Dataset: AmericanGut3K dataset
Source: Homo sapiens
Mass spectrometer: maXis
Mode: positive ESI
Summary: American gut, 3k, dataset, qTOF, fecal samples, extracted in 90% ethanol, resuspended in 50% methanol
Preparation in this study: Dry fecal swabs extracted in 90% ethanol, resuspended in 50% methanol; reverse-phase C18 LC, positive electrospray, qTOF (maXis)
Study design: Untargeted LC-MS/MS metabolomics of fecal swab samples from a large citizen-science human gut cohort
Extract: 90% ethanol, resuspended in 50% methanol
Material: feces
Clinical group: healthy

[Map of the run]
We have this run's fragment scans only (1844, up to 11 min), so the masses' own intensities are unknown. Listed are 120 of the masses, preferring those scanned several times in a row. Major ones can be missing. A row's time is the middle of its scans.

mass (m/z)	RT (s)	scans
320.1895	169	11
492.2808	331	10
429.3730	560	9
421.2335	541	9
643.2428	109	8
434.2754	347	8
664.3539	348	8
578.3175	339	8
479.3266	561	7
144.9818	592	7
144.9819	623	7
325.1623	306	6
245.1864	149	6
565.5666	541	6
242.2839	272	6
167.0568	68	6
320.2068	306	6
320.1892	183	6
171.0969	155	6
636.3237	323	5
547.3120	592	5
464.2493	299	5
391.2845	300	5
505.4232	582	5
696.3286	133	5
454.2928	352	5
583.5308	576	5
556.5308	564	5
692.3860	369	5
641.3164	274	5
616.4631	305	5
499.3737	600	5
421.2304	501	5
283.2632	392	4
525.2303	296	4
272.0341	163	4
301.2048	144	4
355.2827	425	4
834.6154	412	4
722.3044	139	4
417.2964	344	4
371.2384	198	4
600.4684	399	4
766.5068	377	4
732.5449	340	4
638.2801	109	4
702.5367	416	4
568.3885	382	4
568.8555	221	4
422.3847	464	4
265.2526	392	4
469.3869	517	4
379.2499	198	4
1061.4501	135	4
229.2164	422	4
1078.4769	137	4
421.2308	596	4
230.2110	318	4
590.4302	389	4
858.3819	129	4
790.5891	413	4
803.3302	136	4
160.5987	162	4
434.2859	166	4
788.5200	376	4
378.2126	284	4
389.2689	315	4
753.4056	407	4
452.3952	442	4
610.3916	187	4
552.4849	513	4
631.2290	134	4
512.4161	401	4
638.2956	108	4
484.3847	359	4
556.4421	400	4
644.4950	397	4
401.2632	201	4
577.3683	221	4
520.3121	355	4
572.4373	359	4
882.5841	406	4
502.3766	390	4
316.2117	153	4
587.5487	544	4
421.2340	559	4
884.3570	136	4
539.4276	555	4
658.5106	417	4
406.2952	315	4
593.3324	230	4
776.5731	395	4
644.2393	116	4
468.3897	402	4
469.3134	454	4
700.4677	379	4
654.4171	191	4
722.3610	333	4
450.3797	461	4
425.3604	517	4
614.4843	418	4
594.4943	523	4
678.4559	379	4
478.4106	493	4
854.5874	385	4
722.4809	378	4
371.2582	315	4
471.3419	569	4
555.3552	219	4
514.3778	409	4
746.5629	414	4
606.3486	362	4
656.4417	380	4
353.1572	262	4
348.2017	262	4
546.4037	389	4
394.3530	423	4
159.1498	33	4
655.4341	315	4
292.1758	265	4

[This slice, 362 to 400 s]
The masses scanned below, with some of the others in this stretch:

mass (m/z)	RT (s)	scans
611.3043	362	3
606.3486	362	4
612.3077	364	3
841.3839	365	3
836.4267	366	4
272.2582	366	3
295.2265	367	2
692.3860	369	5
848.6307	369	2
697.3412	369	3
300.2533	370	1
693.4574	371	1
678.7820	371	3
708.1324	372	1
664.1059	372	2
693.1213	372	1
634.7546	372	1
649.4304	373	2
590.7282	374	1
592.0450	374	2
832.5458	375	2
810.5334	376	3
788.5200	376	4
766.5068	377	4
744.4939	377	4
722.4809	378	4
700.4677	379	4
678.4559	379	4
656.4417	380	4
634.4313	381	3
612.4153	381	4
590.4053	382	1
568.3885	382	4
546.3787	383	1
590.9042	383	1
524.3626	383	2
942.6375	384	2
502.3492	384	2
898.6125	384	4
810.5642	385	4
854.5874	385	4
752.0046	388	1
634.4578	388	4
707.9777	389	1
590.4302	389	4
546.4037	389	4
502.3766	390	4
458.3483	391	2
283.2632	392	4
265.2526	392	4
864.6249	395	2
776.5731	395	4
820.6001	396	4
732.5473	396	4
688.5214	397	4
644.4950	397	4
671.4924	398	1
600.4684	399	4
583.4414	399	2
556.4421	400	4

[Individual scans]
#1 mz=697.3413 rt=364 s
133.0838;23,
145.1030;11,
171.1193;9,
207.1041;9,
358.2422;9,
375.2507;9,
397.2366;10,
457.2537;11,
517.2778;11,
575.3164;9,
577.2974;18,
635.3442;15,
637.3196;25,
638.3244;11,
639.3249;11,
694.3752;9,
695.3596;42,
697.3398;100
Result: Best ion formula, uncertain: C33H54NaO14+. A better scan would help confirm this.

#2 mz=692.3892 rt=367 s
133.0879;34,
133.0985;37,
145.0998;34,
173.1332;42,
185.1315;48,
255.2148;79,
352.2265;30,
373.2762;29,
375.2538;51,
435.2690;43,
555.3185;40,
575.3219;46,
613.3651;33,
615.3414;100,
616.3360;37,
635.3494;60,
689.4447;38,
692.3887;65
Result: Best ion formula, uncertain: C33H58NO14+. A better scan would help confirm this.
Peak assignments:
  173.1332: C13H17+
  185.1315: C14H17+
  352.2265: C23H30NO2+
  373.2762: C27H35N+•
  375.2538: C23H35O4+
  575.3219: C32H47O9+
  635.3494: C30H53NO13+•
  692.3887: C33H58NO14+ (precursor)

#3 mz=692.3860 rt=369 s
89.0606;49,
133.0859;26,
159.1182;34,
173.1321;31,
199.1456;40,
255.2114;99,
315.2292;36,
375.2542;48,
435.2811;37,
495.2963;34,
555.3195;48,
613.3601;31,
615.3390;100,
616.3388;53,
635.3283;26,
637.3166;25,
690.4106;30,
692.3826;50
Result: Best ion formula, uncertain: C33H58NO14+. A better scan would help confirm this.
Peak assignments:
  89.0606: C4H9O2+
  173.1321: C13H17+
  255.2114: C19H27+
  315.2292: C21H31O2+
  495.2963: C27H43O8+
  555.3195: C32H45NO7+•
  613.3601: C32H53O11+ loss of CH5NO3
  615.3390: C31H51O12+ loss of C2H7NO2
  635.3283: C30H51O14+ loss of C3H7N
  692.3826: C33H58NO14+ (precursor)

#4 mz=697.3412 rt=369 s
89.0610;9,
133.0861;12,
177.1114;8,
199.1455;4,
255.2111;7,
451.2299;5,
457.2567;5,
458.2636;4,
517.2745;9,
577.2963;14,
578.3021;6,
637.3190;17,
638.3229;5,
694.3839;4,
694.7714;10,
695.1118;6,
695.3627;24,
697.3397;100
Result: Best ion formula, uncertain: C33H54NaO14+. A better scan would help confirm this.
Peak assignments:
  255.2111: C19H27+
  457.2567: C25H38NaO6+
  458.2636: C25H39NaO6+•
  517.2745: C27H42NaO8+
  637.3190: C31H50NaO12+ loss of C2H4O2
  697.3397: C33H54NaO14+ (precursor)

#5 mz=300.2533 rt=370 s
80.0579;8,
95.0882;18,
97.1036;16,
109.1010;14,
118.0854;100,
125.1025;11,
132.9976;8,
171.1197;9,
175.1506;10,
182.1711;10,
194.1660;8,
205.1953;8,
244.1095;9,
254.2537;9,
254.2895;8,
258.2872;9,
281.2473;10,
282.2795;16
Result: [M+H]+ of C17H33NO3; a weak lead is Val-C12:0, CCCCCCCCCCCC(=O)NC(C(=O)O)C(C)C or something close to it. Class: Carboxylic acids and derivatives.
Candidates for C17H33NO3 [M+H]+, with the chance of each:
  Val-C12:0, CCCCCCCCCCCC(=O)NC(C(=O)O)C(C)C 0.25
  2-(dodecanoylamino)pentanoic acid, CCCCCCCCCCCC(=O)NC(CCC)C(=O)O 0.06
  not listed 0.69
Peak assignments:
  109.1010: C8H13+
  118.0854: C5H12NO2+
  205.1953: C15H25+

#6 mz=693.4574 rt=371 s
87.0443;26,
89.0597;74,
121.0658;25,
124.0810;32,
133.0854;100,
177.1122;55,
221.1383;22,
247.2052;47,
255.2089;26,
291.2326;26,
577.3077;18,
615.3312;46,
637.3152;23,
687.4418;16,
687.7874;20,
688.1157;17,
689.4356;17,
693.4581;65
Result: Small ions: 89.0597 C4H9O2+, 87.0443 C4H7O2+. Commonly read as 89.0597 (polyethylene glycol unit), though other structures fit. Tentative formulas, best first: C39H65O10+, score 0.27.

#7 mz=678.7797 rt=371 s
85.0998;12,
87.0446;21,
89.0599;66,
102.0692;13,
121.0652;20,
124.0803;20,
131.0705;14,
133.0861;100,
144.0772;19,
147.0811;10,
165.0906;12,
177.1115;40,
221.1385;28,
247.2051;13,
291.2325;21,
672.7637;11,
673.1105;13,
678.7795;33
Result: Small ions: 131.0705 C6H11O3+, 121.0652 C8H9O+, 89.0599 C4H9O2+, 87.0446 C4H7O2+. Commonly read as 89.0599 (polyethylene glycol unit), though other structures fit.

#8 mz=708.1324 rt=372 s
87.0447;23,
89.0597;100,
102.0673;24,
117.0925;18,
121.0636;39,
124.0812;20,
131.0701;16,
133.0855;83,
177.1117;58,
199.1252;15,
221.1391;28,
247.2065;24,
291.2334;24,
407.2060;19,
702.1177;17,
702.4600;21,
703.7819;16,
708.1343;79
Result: Small ions: 89.0597 C4H9O2+, 87.0447 C4H7O2+. Commonly read as 89.0597 (polyethylene glycol unit), though other structures fit.

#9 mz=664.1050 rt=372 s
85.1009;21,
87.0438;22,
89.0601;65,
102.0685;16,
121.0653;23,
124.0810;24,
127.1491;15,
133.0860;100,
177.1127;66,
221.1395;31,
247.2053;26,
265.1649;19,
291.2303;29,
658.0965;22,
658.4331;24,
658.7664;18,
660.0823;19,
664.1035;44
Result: Small ions: 121.0653 C8H9O+, 89.0601 C4H9O2+, 87.0438 C4H7O2+, 85.1009 C6H13+. Commonly read as 89.0601 (polyethylene glycol unit), though other structures fit.

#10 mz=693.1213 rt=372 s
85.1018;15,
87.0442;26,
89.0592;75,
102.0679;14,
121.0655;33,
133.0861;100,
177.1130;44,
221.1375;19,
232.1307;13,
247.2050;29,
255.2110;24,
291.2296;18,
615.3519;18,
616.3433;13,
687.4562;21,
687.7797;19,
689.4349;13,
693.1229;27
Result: Small ions: 121.0655 C8H9O+, 89.0592 C4H9O2+, 87.0442 C4H7O2+, 85.1018 C6H13+. Commonly read as 89.0592 (polyethylene glycol unit), though other structures fit.

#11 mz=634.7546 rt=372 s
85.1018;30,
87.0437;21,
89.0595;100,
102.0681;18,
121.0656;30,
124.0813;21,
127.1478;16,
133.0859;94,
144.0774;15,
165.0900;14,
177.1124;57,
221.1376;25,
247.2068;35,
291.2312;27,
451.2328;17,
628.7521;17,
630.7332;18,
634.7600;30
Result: Small ions: 127.1478 C9H19+, 89.0595 C4H9O2+, 87.0437 C4H7O2+, 85.1018 C6H13+. Commonly read as 89.0595 (polyethylene glycol unit), though other structures fit.

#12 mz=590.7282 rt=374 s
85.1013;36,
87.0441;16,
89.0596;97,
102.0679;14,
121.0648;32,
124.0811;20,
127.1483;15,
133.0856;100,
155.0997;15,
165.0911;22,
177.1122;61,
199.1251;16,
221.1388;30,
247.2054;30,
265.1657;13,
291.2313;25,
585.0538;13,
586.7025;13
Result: Small ions: 127.1483 C9H19+, 121.0648 C8H9O+, 89.0596 C4H9O2+, 87.0441 C4H7O2+, 85.1013 C6H13+. Commonly read as 89.0596 (polyethylene glycol unit), though other structures fit.

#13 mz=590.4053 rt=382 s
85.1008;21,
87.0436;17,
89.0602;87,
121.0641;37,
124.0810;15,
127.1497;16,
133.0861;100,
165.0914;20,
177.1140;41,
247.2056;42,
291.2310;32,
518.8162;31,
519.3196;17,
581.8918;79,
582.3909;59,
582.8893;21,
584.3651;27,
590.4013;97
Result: Small ions: 89.0602 C4H9O2+, 87.0436 C4H7O2+, 85.1008 C6H13+. Commonly read as 89.0602 (polyethylene glycol unit), though other structures fit.

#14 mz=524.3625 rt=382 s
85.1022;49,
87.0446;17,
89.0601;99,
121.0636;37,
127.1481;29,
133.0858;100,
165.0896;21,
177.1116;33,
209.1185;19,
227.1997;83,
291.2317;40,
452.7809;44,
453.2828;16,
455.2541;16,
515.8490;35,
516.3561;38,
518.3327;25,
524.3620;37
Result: Small ions: 127.1481 C9H19+, 89.0601 C4H9O2+, 87.0446 C4H7O2+. Commonly read as 89.0601 (polyethylene glycol unit), though other structures fit.

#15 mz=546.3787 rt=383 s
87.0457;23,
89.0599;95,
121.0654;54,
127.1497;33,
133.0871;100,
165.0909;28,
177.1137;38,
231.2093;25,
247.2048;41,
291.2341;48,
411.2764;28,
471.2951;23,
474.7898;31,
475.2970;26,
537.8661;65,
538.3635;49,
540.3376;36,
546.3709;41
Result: Small ions: 121.0654 C8H9O+, 89.0599 C4H9O2+. Commonly read as 89.0599 (polyethylene glycol unit), though other structures fit.

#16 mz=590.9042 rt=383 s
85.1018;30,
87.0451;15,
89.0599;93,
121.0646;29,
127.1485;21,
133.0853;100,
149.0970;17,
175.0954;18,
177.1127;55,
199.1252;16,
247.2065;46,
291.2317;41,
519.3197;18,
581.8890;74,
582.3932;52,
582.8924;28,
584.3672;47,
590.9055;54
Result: Small ions: 127.1485 C9H19+, 89.0599 C4H9O2+, 85.1018 C6H13+. Commonly read as 89.0599 (polyethylene glycol unit), though other structures fit.

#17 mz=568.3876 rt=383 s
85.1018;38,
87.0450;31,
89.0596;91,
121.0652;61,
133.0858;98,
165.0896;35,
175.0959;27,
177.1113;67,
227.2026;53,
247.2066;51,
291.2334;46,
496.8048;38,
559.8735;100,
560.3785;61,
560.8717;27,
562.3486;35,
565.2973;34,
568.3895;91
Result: Small ions: 121.0652 C8H9O+, 89.0596 C4H9O2+, 85.1018 C6H13+. Commonly read as 89.0596 (polyethylene glycol unit), though other structures fit.

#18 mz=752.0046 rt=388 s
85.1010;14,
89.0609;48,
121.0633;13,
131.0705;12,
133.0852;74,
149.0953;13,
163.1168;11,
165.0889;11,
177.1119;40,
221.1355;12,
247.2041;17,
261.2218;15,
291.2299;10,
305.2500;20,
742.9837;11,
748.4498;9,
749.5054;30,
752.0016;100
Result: Small ions: 131.0705 C6H11O3+, 85.1010 C6H13+.

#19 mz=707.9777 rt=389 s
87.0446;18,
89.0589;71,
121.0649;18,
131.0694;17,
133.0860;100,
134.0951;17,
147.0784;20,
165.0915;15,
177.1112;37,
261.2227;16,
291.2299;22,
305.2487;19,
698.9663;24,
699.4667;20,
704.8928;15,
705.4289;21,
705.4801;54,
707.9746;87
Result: Small ions: 165.0915 C10H13O2+, 121.0649 C8H9O+, 89.0589 C4H9O2+, 87.0446 C4H7O2+. Commonly read as 89.0589 (polyethylene glycol unit), though other structures fit.

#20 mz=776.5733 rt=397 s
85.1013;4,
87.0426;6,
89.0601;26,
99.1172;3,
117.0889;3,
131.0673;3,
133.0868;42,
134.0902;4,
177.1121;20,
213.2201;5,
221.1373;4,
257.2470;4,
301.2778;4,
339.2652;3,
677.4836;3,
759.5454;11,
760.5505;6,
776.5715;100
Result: Best ion formula, uncertain: C38H82NO14+. Class: Organooxygen compounds.
Peak assignments:
  85.1013: C6H13+
  89.0601: C4H9O2+
  99.1172: C7H15+
  213.2201: C14H29O+
  221.1373: C10H21O5+
  257.2470: C16H33O2+
  677.4836: C36H69O11+
  759.5454: C38H79O14+ loss of NH3
  776.5715: C38H82NO14+ (precursor)

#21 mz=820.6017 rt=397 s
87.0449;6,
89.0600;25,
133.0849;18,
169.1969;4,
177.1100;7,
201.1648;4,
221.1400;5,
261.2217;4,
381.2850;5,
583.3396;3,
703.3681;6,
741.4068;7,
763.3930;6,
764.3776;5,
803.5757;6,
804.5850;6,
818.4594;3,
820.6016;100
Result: Best ion formula, uncertain: C40H86NO15+. A better scan would help confirm this.

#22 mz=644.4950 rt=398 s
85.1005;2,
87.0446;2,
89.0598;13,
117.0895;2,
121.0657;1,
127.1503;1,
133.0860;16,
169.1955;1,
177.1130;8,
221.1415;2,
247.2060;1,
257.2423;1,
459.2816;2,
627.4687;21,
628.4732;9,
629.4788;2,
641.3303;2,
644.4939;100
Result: [M+NH4]+ of C32H66O11; a weak lead is CCCCCCCCCCCCOCCOCCOCCOCCOCCOCCOCCOCCOCCOCCO or something close to it.
Peak assignments:
  85.1005: C6H13+
  87.0446: C4H7O2+
  89.0598: C4H9O2+
  169.1955: C12H25+
  247.2060: C17H27O+
  459.2816: C20H43O11+
  627.4687: C32H67O11+ loss of NH3
  644.4939: C32H70NO11+ (precursor)

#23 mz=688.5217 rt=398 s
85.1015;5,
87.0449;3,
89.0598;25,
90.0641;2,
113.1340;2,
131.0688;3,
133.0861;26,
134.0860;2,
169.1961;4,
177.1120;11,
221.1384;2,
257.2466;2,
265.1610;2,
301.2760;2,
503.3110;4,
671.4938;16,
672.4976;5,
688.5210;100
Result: C34H74NO12+; most likely C34H70O12 as [M+NH4]+. No structure assigned.
Candidates for C34H70O12 [M+NH4]+, with the chance of each:
  CCCCCCCCCCCCOCCOCCOCCOCCOCCOCCOCCOCCOCCOCCOCCO 0.48
  not listed 0.52
Peak assignments:
  85.1015: C6H13+
  87.0449: C4H7O2+
  89.0598: C4H9O2+
  221.1384: C10H21O5+
  257.2466: C16H33O2+
  671.4938: C34H71O12+ loss of NH3
  688.5210: C34H74NO12+ (precursor)

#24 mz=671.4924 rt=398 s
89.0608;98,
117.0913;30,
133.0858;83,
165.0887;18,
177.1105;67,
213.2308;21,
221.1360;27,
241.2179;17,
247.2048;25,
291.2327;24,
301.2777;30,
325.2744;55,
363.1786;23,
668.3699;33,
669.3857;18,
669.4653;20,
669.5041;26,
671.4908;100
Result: Appears at about the same time as scan 23, and together they fit one molecule, C34H70O12, as [M+NH4]+ there and [M+H]+ here. So this ion is probably C34H71O12+.

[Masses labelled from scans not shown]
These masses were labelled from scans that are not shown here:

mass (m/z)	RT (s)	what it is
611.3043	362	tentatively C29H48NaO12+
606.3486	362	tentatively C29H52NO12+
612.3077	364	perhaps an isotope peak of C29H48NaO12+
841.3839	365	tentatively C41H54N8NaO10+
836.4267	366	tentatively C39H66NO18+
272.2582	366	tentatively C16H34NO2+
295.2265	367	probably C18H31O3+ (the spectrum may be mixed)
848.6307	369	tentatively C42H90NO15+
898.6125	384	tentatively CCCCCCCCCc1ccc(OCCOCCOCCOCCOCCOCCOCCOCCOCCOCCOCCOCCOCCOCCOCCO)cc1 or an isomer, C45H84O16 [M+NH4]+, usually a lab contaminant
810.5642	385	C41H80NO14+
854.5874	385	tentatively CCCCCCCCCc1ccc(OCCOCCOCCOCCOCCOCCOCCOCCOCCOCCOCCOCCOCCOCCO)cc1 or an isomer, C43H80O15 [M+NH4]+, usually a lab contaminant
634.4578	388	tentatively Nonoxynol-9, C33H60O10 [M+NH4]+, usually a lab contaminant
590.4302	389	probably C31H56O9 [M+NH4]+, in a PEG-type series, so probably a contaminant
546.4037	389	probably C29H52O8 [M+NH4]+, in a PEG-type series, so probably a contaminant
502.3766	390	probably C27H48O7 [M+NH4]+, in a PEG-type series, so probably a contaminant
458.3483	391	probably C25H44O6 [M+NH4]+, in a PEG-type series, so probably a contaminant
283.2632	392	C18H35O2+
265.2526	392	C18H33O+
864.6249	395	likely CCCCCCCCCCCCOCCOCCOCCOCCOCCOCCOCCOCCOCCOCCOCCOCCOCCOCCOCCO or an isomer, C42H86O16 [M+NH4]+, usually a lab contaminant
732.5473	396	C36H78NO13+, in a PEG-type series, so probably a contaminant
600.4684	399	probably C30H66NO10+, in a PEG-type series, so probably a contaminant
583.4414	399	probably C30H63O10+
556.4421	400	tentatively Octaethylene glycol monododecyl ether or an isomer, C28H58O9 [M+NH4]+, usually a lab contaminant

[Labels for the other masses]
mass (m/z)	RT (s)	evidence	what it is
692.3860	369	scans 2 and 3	tentatively C33H58NO14+
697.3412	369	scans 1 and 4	tentatively C33H54NaO14+
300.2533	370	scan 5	tentatively Val-C12:0 or an isomer, C17H33NO3 [M+H]+
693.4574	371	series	probably a PEG-type polymer or detergent, in a series 44.026 Da apart in neutral mass
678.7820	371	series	probably a PEG-type polymer or detergent, in a series 44.026 Da apart in neutral mass
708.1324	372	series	probably a PEG-type polymer or detergent, in a series 44.026 Da apart in neutral mass
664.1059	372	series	probably a PEG-type polymer or detergent, in a series 44.026 Da apart in neutral mass
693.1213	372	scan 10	unlabelled
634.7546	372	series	probably a PEG-type polymer or detergent, in a series 44.026 Da apart in neutral mass
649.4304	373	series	probably a PEG-type polymer or detergent, in a series 44.026 Da apart in neutral mass
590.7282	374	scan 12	unlabelled
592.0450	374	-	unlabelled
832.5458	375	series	probably a PEG-type polymer or detergent, in a series 44.026 Da apart in neutral mass
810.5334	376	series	probably a PEG-type polymer or detergent, in a series 44.026 Da apart in neutral mass
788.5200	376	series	probably a PEG-type polymer or detergent, in a series 44.026 Da apart in neutral mass
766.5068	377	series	probably a PEG-type polymer or detergent, in a series 44.026 Da apart in neutral mass
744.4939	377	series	probably a PEG-type polymer or detergent, in a series 44.026 Da apart in neutral mass
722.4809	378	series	probably a PEG-type polymer or detergent, in a series 44.026 Da apart in neutral mass
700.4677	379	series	probably a PEG-type polymer or detergent, in a series 44.026 Da apart in neutral mass
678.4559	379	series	probably a PEG-type polymer or detergent, in a series 44.026 Da apart in neutral mass
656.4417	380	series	probably a PEG-type polymer or detergent, in a series 44.026 Da apart in neutral mass
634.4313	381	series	probably a PEG-type polymer or detergent, in a series 44.026 Da apart in neutral mass
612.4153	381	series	probably a PEG-type polymer or detergent, in a series 44.026 Da apart in neutral mass
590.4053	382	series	probably a PEG-type polymer or detergent, in a series 44.026 Da apart in neutral mass
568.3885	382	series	probably a PEG-type polymer or detergent, in a series 44.026 Da apart in neutral mass
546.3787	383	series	probably a PEG-type polymer or detergent, in a series 44.026 Da apart in neutral mass
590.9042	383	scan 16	unlabelled
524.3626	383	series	probably a PEG-type polymer or detergent, in a series 44.026 Da apart in neutral mass
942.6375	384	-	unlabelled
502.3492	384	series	probably a PEG-type polymer or detergent, in a series 44.026 Da apart in neutral mass
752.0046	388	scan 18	unlabelled
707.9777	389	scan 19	unlabelled
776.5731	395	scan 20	tentatively C38H82NO14+, in a PEG-type series, so probably a contaminant
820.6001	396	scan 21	tentatively C40H86NO15+, in a PEG-type series, so probably a contaminant
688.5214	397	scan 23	probably C34H70O12 [M+NH4]+, in a PEG-type series, so probably a contaminant
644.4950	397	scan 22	tentatively CCCCCCCCCCCCOCCOCCOCCOCCOCCOCCOCCOCCOCCOCCO or an isomer, C32H66O11 [M+NH4]+, usually a lab contaminant
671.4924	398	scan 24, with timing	probably [M+H]+ of the molecule that gives 688.5214 (C34H70O12), in a PEG-type series, so probably a contaminant

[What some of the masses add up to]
- At 397 s, 2 masses probably come from one molecule, C34H70O12, in a PEG-type series, so probably a contaminant: 688.5214 [M+NH4]+ and 671.4924 [M+H]+.